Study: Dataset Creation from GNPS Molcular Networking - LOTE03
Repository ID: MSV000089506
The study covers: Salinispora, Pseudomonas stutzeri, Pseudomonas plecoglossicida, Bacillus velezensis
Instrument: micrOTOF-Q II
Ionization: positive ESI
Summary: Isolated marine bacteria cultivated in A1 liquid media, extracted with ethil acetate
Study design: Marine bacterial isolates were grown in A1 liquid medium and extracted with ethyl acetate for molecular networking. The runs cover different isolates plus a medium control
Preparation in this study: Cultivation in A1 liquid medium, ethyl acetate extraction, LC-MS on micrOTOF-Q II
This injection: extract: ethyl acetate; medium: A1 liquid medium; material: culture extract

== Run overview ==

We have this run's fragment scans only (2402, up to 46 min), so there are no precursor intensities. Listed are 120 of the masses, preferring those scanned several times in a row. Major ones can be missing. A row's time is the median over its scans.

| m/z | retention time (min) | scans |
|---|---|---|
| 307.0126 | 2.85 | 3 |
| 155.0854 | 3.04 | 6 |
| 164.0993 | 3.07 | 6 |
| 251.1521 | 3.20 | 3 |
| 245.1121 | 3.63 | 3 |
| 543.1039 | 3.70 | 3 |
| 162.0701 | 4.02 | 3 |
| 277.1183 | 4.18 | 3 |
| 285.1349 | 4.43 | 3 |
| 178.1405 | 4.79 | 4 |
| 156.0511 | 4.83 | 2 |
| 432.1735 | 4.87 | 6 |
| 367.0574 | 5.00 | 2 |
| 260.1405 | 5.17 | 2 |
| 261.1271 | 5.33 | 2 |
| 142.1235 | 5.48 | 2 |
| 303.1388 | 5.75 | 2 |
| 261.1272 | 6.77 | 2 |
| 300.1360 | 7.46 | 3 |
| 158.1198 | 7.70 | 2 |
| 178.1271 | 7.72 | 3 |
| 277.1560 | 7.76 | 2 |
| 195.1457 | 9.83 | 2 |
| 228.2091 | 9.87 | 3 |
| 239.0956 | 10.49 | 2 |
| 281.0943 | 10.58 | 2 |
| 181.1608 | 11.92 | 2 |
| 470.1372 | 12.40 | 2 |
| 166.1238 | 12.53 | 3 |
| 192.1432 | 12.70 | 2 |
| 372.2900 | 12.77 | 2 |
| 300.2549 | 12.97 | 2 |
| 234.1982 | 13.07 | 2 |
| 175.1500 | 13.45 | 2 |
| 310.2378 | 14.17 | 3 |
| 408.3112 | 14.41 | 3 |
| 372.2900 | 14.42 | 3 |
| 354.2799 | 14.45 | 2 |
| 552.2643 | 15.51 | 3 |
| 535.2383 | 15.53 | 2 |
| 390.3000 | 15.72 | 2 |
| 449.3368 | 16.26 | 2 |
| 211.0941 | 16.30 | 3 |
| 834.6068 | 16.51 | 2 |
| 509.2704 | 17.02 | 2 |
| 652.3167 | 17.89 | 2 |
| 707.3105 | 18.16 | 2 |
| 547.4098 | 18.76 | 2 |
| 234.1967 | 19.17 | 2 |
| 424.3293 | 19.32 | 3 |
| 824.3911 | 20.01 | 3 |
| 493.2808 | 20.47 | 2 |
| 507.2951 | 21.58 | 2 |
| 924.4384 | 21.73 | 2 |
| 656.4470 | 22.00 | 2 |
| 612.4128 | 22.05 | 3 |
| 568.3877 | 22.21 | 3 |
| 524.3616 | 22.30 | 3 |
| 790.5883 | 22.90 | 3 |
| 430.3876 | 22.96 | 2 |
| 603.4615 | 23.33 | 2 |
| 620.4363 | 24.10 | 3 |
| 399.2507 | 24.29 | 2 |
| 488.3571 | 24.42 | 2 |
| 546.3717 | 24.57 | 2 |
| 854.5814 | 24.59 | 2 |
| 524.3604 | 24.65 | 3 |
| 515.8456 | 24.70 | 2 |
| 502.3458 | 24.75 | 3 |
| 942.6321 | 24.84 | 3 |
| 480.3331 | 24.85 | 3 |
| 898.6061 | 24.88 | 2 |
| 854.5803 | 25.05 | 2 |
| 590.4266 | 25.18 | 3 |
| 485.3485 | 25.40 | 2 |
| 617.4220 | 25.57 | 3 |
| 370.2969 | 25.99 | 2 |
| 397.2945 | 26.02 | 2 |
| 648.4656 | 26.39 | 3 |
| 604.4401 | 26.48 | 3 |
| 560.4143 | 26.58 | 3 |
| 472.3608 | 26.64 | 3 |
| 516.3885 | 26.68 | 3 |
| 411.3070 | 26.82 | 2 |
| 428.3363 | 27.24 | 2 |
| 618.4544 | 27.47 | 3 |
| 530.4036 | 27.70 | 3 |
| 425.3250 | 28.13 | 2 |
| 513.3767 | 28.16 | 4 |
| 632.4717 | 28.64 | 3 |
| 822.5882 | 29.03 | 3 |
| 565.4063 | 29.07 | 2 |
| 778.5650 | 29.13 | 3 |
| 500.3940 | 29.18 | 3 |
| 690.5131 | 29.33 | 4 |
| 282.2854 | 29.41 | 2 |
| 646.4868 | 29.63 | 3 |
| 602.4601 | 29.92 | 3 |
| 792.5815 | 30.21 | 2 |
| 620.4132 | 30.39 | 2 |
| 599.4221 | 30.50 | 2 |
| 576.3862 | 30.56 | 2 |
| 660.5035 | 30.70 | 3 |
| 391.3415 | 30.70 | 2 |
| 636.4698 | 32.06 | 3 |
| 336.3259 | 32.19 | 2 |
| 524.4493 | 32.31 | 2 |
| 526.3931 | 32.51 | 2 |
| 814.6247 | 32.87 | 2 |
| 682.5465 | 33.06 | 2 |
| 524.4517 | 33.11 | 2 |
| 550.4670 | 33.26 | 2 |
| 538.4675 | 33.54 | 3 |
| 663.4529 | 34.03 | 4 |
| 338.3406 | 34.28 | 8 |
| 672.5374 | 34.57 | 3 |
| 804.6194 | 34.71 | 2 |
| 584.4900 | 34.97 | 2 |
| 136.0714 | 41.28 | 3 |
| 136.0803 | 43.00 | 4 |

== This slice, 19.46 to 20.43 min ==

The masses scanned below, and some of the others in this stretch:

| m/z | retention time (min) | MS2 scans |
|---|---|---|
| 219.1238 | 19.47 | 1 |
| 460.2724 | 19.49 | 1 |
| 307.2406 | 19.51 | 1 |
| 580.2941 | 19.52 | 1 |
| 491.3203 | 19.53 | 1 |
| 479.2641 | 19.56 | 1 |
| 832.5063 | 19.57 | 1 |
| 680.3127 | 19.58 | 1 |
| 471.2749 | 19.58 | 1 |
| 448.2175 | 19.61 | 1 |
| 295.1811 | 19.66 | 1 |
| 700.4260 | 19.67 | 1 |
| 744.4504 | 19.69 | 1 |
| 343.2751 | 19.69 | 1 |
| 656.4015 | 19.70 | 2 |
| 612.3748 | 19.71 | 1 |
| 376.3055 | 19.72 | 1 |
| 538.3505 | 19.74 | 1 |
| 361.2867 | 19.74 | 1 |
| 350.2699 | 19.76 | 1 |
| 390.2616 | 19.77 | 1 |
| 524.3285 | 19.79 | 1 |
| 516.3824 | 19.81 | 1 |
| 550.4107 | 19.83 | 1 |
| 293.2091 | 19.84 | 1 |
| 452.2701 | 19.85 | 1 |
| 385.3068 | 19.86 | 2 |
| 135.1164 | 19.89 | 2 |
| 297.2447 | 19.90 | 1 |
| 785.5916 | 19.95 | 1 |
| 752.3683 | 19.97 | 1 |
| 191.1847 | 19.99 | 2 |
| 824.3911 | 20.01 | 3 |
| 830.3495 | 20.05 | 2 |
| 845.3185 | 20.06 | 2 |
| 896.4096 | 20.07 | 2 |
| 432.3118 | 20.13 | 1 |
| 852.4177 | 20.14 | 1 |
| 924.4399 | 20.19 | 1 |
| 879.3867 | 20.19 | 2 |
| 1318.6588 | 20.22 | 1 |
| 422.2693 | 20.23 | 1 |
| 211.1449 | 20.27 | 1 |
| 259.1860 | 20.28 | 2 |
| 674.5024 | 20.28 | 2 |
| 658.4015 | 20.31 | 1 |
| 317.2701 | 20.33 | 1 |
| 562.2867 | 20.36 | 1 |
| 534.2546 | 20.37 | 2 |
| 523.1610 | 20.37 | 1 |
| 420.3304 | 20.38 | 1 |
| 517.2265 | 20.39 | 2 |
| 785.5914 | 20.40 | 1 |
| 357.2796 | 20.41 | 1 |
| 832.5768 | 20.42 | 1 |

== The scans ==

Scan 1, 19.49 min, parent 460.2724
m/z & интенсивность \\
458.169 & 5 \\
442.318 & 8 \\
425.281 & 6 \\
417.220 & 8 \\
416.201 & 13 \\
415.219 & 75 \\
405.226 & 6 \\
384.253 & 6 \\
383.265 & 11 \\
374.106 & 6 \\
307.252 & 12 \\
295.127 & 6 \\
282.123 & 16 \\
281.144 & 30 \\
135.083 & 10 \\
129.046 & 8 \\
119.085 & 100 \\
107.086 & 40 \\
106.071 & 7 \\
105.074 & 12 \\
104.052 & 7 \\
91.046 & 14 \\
No confident formula. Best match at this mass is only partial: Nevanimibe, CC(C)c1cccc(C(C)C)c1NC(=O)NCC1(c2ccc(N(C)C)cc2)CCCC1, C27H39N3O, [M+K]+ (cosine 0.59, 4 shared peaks).

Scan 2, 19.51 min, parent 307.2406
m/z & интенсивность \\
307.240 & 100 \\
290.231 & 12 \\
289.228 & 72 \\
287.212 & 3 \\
Ion formula probably C16H36O3P+. Confidence 0.66.

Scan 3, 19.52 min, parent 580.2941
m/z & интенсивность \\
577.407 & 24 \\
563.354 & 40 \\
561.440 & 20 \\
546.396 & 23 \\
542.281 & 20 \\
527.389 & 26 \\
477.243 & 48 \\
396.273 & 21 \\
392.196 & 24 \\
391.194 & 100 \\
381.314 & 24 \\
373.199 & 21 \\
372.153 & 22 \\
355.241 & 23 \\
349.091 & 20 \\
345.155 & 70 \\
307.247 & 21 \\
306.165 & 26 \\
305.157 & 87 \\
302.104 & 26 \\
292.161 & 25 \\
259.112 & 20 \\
Tentative formulas, best first: C33H42NO8+ 0.13. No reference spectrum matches.

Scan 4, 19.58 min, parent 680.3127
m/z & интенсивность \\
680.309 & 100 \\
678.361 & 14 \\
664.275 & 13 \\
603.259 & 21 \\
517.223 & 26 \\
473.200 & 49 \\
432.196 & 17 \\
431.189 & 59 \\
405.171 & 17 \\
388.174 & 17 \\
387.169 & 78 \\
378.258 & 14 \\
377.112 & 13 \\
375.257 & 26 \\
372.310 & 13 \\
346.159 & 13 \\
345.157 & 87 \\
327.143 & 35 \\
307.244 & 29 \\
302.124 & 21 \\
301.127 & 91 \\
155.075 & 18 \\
Tentative formulas, best first: C30H50NO16+ 0.25; C37H46NO11+ 0.09; C34H50NO11S+ 0.09. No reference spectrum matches.

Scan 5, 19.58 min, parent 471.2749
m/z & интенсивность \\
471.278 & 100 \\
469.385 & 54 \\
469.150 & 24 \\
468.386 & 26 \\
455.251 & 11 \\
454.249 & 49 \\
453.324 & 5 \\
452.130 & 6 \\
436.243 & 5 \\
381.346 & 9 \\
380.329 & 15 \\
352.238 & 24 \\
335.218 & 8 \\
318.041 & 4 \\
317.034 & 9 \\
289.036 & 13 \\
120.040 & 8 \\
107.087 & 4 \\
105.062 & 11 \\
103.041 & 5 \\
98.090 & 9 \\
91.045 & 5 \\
Losses from the precursor: NH3 to 454.249. By mass alone: 107.087 C8H11+. No confident formula. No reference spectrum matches.

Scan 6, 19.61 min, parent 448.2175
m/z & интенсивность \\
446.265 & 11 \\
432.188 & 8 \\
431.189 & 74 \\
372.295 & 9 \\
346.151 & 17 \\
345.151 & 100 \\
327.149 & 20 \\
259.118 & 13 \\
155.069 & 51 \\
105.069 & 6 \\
Losses from the precursor: NH3 to 431.189. Tentative formulas, best first: C20H34NO10+ 0.51; C24H34NO5S+ 0.29. If right, neutral C20H30O10, [M+NH4]+. Assuming C20H34NO10+: assigned product ions: 432.188 C19H30NO10+, 431.189 C20H31O10+, 346.151 C15H24NO8+, 345.151 C16H25O8+, 259.118 C12H19O6+, 155.069 C8H11O3+, 105.069 C8H9+. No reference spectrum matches.

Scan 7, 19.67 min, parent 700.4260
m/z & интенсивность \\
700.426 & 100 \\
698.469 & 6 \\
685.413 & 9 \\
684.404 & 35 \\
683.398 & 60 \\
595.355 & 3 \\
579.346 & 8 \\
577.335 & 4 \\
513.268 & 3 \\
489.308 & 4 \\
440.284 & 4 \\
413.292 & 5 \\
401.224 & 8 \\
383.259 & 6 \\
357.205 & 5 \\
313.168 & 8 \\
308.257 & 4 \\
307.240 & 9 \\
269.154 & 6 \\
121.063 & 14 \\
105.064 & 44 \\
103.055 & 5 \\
Losses from the precursor: NH3 to 683.398. By mass alone: 105.064 C3H9N2O2+. Tentative formulas, best first: C31H62N3O14+ 0.22. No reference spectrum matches.

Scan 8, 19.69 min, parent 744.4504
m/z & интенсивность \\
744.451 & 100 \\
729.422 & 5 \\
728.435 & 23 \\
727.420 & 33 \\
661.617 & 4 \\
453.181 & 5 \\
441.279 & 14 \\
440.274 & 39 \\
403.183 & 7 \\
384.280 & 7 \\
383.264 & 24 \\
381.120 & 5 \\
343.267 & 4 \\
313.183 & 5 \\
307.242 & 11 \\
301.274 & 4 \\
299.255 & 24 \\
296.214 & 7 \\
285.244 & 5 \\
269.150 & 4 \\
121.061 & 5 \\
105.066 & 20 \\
Losses from the precursor: NH3 to 727.420. Tentative formulas, best first: C33H66N3O15+ 0.10; C37H66N3O10S+ 0.09. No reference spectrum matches.

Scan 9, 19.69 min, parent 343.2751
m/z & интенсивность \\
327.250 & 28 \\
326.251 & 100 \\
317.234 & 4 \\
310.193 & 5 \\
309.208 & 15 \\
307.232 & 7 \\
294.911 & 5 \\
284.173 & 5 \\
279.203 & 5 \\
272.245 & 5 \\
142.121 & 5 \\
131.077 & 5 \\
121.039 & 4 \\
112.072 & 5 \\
Tentative formulas, best first: C22H35N2O+ 0.73. If right, neutral C22H34N2O, [M+H]+. Assuming C22H35N2O+: assigned ions: 326.251 C22H32NO+, 142.121 C8H16NO+, 121.039 C6H5N2O+. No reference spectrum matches.

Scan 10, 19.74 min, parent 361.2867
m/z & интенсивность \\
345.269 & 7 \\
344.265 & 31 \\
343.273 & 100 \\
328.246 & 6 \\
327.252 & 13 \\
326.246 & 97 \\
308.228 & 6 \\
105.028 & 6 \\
Losses from the precursor: H2O to 343.273, H2O + NH3 to 326.246. No confident formula. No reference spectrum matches.

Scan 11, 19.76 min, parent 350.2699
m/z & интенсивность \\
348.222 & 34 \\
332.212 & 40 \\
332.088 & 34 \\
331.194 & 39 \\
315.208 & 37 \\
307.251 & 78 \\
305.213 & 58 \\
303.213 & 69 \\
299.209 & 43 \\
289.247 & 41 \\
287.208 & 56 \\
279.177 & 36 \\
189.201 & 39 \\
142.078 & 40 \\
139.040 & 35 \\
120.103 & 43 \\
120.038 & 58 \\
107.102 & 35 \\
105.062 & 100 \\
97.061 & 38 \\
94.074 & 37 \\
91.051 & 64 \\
Losses from the precursor: C2H7N to 305.213. By mass alone: 120.103 C5H14NO2+. No confident formula. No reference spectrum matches.

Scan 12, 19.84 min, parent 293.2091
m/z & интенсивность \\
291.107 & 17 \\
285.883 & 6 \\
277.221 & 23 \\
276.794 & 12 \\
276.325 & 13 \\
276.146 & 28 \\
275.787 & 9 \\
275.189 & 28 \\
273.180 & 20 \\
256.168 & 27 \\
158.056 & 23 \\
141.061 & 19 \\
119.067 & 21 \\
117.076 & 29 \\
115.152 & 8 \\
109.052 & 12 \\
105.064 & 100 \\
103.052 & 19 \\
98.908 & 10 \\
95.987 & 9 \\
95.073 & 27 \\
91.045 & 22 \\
Ion formula probably C18H29O3+. This scan alone may not settle the call. Much of the strong signal is not assigned to this ion.

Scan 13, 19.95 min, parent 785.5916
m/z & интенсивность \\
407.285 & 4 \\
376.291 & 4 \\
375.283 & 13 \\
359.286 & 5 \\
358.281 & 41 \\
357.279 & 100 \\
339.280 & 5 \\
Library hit: Deoxycholic acid; C24H40O4; [2M+H]+; C(CC(C)C1CCC2C3CCC4CC(O)CCC4(C)C3CC(O)C12C)C(=O)O. Could also be ChenoDeoxyCholic acid (CC(CCC(=O)O)C1CCC2C3C(O)CC4CC(O)CCC4(C)C3CCC12C). Compound class: Lipids and lipid-like molecules / Steroids and steroid derivatives.
Annotated peaks: 357.279 = C24H37O2+

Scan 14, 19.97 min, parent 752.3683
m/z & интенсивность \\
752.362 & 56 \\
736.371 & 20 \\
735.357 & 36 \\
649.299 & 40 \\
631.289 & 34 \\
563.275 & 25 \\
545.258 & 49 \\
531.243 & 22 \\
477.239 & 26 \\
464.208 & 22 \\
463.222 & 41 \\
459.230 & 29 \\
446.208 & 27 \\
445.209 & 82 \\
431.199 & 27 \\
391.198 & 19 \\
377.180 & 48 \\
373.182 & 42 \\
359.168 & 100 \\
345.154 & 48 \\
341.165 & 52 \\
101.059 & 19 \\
Tentative formulas, best first: C41H54NO12+ 0.12. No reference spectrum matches.

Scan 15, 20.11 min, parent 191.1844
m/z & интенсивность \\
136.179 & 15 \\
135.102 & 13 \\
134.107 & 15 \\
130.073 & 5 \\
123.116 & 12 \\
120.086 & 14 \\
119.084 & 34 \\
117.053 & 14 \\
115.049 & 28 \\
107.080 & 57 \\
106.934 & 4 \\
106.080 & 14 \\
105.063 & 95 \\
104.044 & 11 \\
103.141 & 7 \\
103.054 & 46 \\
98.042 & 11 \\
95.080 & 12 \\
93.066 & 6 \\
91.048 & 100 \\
No confident formula. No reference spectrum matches.

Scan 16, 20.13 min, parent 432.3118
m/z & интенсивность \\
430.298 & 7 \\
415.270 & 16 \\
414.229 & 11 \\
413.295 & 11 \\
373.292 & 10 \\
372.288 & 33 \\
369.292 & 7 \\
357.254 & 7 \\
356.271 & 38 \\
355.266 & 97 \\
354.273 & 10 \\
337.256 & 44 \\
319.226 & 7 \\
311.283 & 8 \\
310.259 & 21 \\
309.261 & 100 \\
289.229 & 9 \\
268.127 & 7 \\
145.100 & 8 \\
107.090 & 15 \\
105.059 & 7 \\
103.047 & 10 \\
Ion formula probably C26H42NO4+. Confidence 0.84.
Annotated peaks: 372.288 = C24H38NO2+ loss of C2H4O2; 355.266 = C24H35O2+ loss of C2H7NO2; 337.256 = C24H33O+; 319.226 = C20H31O3+; 309.261 = C23H33+; 145.100 = C11H13+

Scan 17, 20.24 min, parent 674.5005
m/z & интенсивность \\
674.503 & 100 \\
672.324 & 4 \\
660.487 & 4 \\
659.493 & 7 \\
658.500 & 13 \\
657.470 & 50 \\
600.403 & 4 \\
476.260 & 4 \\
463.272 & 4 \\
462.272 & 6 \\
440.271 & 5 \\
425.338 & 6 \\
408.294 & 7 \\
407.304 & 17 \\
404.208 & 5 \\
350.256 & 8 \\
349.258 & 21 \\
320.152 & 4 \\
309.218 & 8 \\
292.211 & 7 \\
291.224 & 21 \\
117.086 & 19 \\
Losses from the precursor: NH3 to 657.470. No confident formula. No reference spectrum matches.

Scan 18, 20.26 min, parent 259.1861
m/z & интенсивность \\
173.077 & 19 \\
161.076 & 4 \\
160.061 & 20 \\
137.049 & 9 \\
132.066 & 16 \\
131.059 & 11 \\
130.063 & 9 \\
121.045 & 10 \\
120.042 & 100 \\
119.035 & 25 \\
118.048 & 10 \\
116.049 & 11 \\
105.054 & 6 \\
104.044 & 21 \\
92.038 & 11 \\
No confident formula. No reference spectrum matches.

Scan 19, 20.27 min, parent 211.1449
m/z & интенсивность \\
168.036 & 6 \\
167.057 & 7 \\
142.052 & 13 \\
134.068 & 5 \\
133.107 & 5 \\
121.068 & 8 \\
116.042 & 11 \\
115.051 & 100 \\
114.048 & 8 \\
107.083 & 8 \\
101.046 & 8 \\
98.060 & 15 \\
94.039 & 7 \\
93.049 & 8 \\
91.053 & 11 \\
Tentative formulas, best first: C11H19N2O2+ 0.26. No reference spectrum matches.

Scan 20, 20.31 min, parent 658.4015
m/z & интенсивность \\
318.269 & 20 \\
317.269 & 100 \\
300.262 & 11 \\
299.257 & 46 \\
Ion formula probably C30H60NO14+.
Annotated peaks: 317.269 = C18H37O4+; 299.257 = C18H35O3+

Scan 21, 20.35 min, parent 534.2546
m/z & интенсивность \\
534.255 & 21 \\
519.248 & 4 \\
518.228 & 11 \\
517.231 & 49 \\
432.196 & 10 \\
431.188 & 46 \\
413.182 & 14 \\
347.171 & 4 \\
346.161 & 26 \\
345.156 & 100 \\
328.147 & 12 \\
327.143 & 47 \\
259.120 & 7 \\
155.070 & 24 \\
Losses from the precursor: NH3 to 517.231. Tentative formulas, best first: C24H40NO12+ 0.52. If right, neutral C24H36O12, [M+NH4]+. Assuming C24H40NO12+: peaks explained: 518.228 C23H36NO12+, 517.231 C24H37O12+, 431.188 C20H31O10+, 413.182 C20H29O9+, 347.171 C16H27O8+, 345.156 C16H25O8+, 327.143 C16H23O7+, 155.070 C8H11O3+. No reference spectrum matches.

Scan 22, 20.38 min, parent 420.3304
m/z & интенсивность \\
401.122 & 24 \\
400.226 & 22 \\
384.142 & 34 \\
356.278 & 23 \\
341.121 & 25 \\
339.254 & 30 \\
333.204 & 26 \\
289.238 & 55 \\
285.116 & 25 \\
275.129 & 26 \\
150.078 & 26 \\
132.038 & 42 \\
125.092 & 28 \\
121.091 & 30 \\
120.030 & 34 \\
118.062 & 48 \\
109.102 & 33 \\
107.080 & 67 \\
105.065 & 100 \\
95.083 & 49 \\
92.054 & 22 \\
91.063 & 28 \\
By mass alone: 109.102 C8H13+, 107.080 C3H11N2O2+. No confident formula. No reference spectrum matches.

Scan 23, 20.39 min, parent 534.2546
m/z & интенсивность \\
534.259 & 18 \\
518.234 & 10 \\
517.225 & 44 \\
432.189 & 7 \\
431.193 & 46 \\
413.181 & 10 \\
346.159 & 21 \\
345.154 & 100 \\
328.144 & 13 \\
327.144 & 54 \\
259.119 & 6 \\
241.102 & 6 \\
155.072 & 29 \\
Losses from the precursor: NH3 to 517.225. No confident formula. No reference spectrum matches.

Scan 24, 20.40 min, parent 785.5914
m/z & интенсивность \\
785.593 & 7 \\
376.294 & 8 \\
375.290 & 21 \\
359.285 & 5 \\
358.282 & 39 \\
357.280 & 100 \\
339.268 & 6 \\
Composition C48H81O8+; not identified further. Confidence 1.00. Likely class: Steroids and steroid derivatives.
Annotated peaks: 785.593 = C48H81O8+ (precursor); 375.290 = C24H39O3+; 357.280 = C24H37O2+; 339.268 = C24H35O+

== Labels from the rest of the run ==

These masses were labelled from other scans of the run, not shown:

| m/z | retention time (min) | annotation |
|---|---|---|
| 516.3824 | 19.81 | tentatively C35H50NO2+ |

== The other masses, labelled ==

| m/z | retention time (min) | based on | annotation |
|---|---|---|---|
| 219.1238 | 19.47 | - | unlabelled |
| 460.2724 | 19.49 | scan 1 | unlabelled |
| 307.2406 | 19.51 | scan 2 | tentatively C16H36O3P+ |
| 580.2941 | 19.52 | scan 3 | unlabelled |
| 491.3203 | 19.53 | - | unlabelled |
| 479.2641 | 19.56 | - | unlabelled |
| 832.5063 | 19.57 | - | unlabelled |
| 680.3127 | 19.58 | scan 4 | unlabelled |
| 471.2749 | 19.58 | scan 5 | unlabelled |
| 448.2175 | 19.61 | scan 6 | unlabelled |
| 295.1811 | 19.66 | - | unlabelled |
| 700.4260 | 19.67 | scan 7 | unlabelled |
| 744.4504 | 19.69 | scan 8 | unlabelled |
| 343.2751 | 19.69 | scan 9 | unlabelled |
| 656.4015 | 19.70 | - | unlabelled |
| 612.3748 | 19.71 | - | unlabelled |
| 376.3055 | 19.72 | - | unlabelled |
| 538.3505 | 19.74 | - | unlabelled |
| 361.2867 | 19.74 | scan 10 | unlabelled |
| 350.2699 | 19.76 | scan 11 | unlabelled |
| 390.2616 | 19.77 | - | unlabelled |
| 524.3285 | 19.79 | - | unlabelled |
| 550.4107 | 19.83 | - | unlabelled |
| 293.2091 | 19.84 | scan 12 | tentatively C18H29O3+ (the spectrum may be mixed) |
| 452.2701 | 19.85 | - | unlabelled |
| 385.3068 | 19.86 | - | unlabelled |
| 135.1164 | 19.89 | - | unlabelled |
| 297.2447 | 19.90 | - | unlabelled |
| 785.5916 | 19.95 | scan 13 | putatively Deoxycholic acid or an isomer, C24H40O4 [2M+H]+ |
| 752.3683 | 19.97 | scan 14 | unlabelled |
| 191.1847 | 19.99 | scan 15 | unlabelled |
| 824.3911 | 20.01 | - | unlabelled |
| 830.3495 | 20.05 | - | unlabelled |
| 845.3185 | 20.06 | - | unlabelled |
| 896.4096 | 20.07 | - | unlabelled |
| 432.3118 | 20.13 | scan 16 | tentatively C26H42NO4+ |
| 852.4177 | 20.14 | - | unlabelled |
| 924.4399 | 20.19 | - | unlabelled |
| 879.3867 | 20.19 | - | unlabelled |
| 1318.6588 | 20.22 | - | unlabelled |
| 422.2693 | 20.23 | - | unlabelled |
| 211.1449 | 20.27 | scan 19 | unlabelled |
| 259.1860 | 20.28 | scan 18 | unlabelled |
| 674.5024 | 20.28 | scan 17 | unlabelled |
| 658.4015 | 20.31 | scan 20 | tentatively C30H60NO14+ |
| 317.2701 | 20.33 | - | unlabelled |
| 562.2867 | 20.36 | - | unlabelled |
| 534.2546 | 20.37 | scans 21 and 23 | unlabelled |
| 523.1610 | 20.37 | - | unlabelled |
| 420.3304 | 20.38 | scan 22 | unlabelled |
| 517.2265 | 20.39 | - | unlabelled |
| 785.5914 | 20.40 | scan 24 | C48H81O8+ |
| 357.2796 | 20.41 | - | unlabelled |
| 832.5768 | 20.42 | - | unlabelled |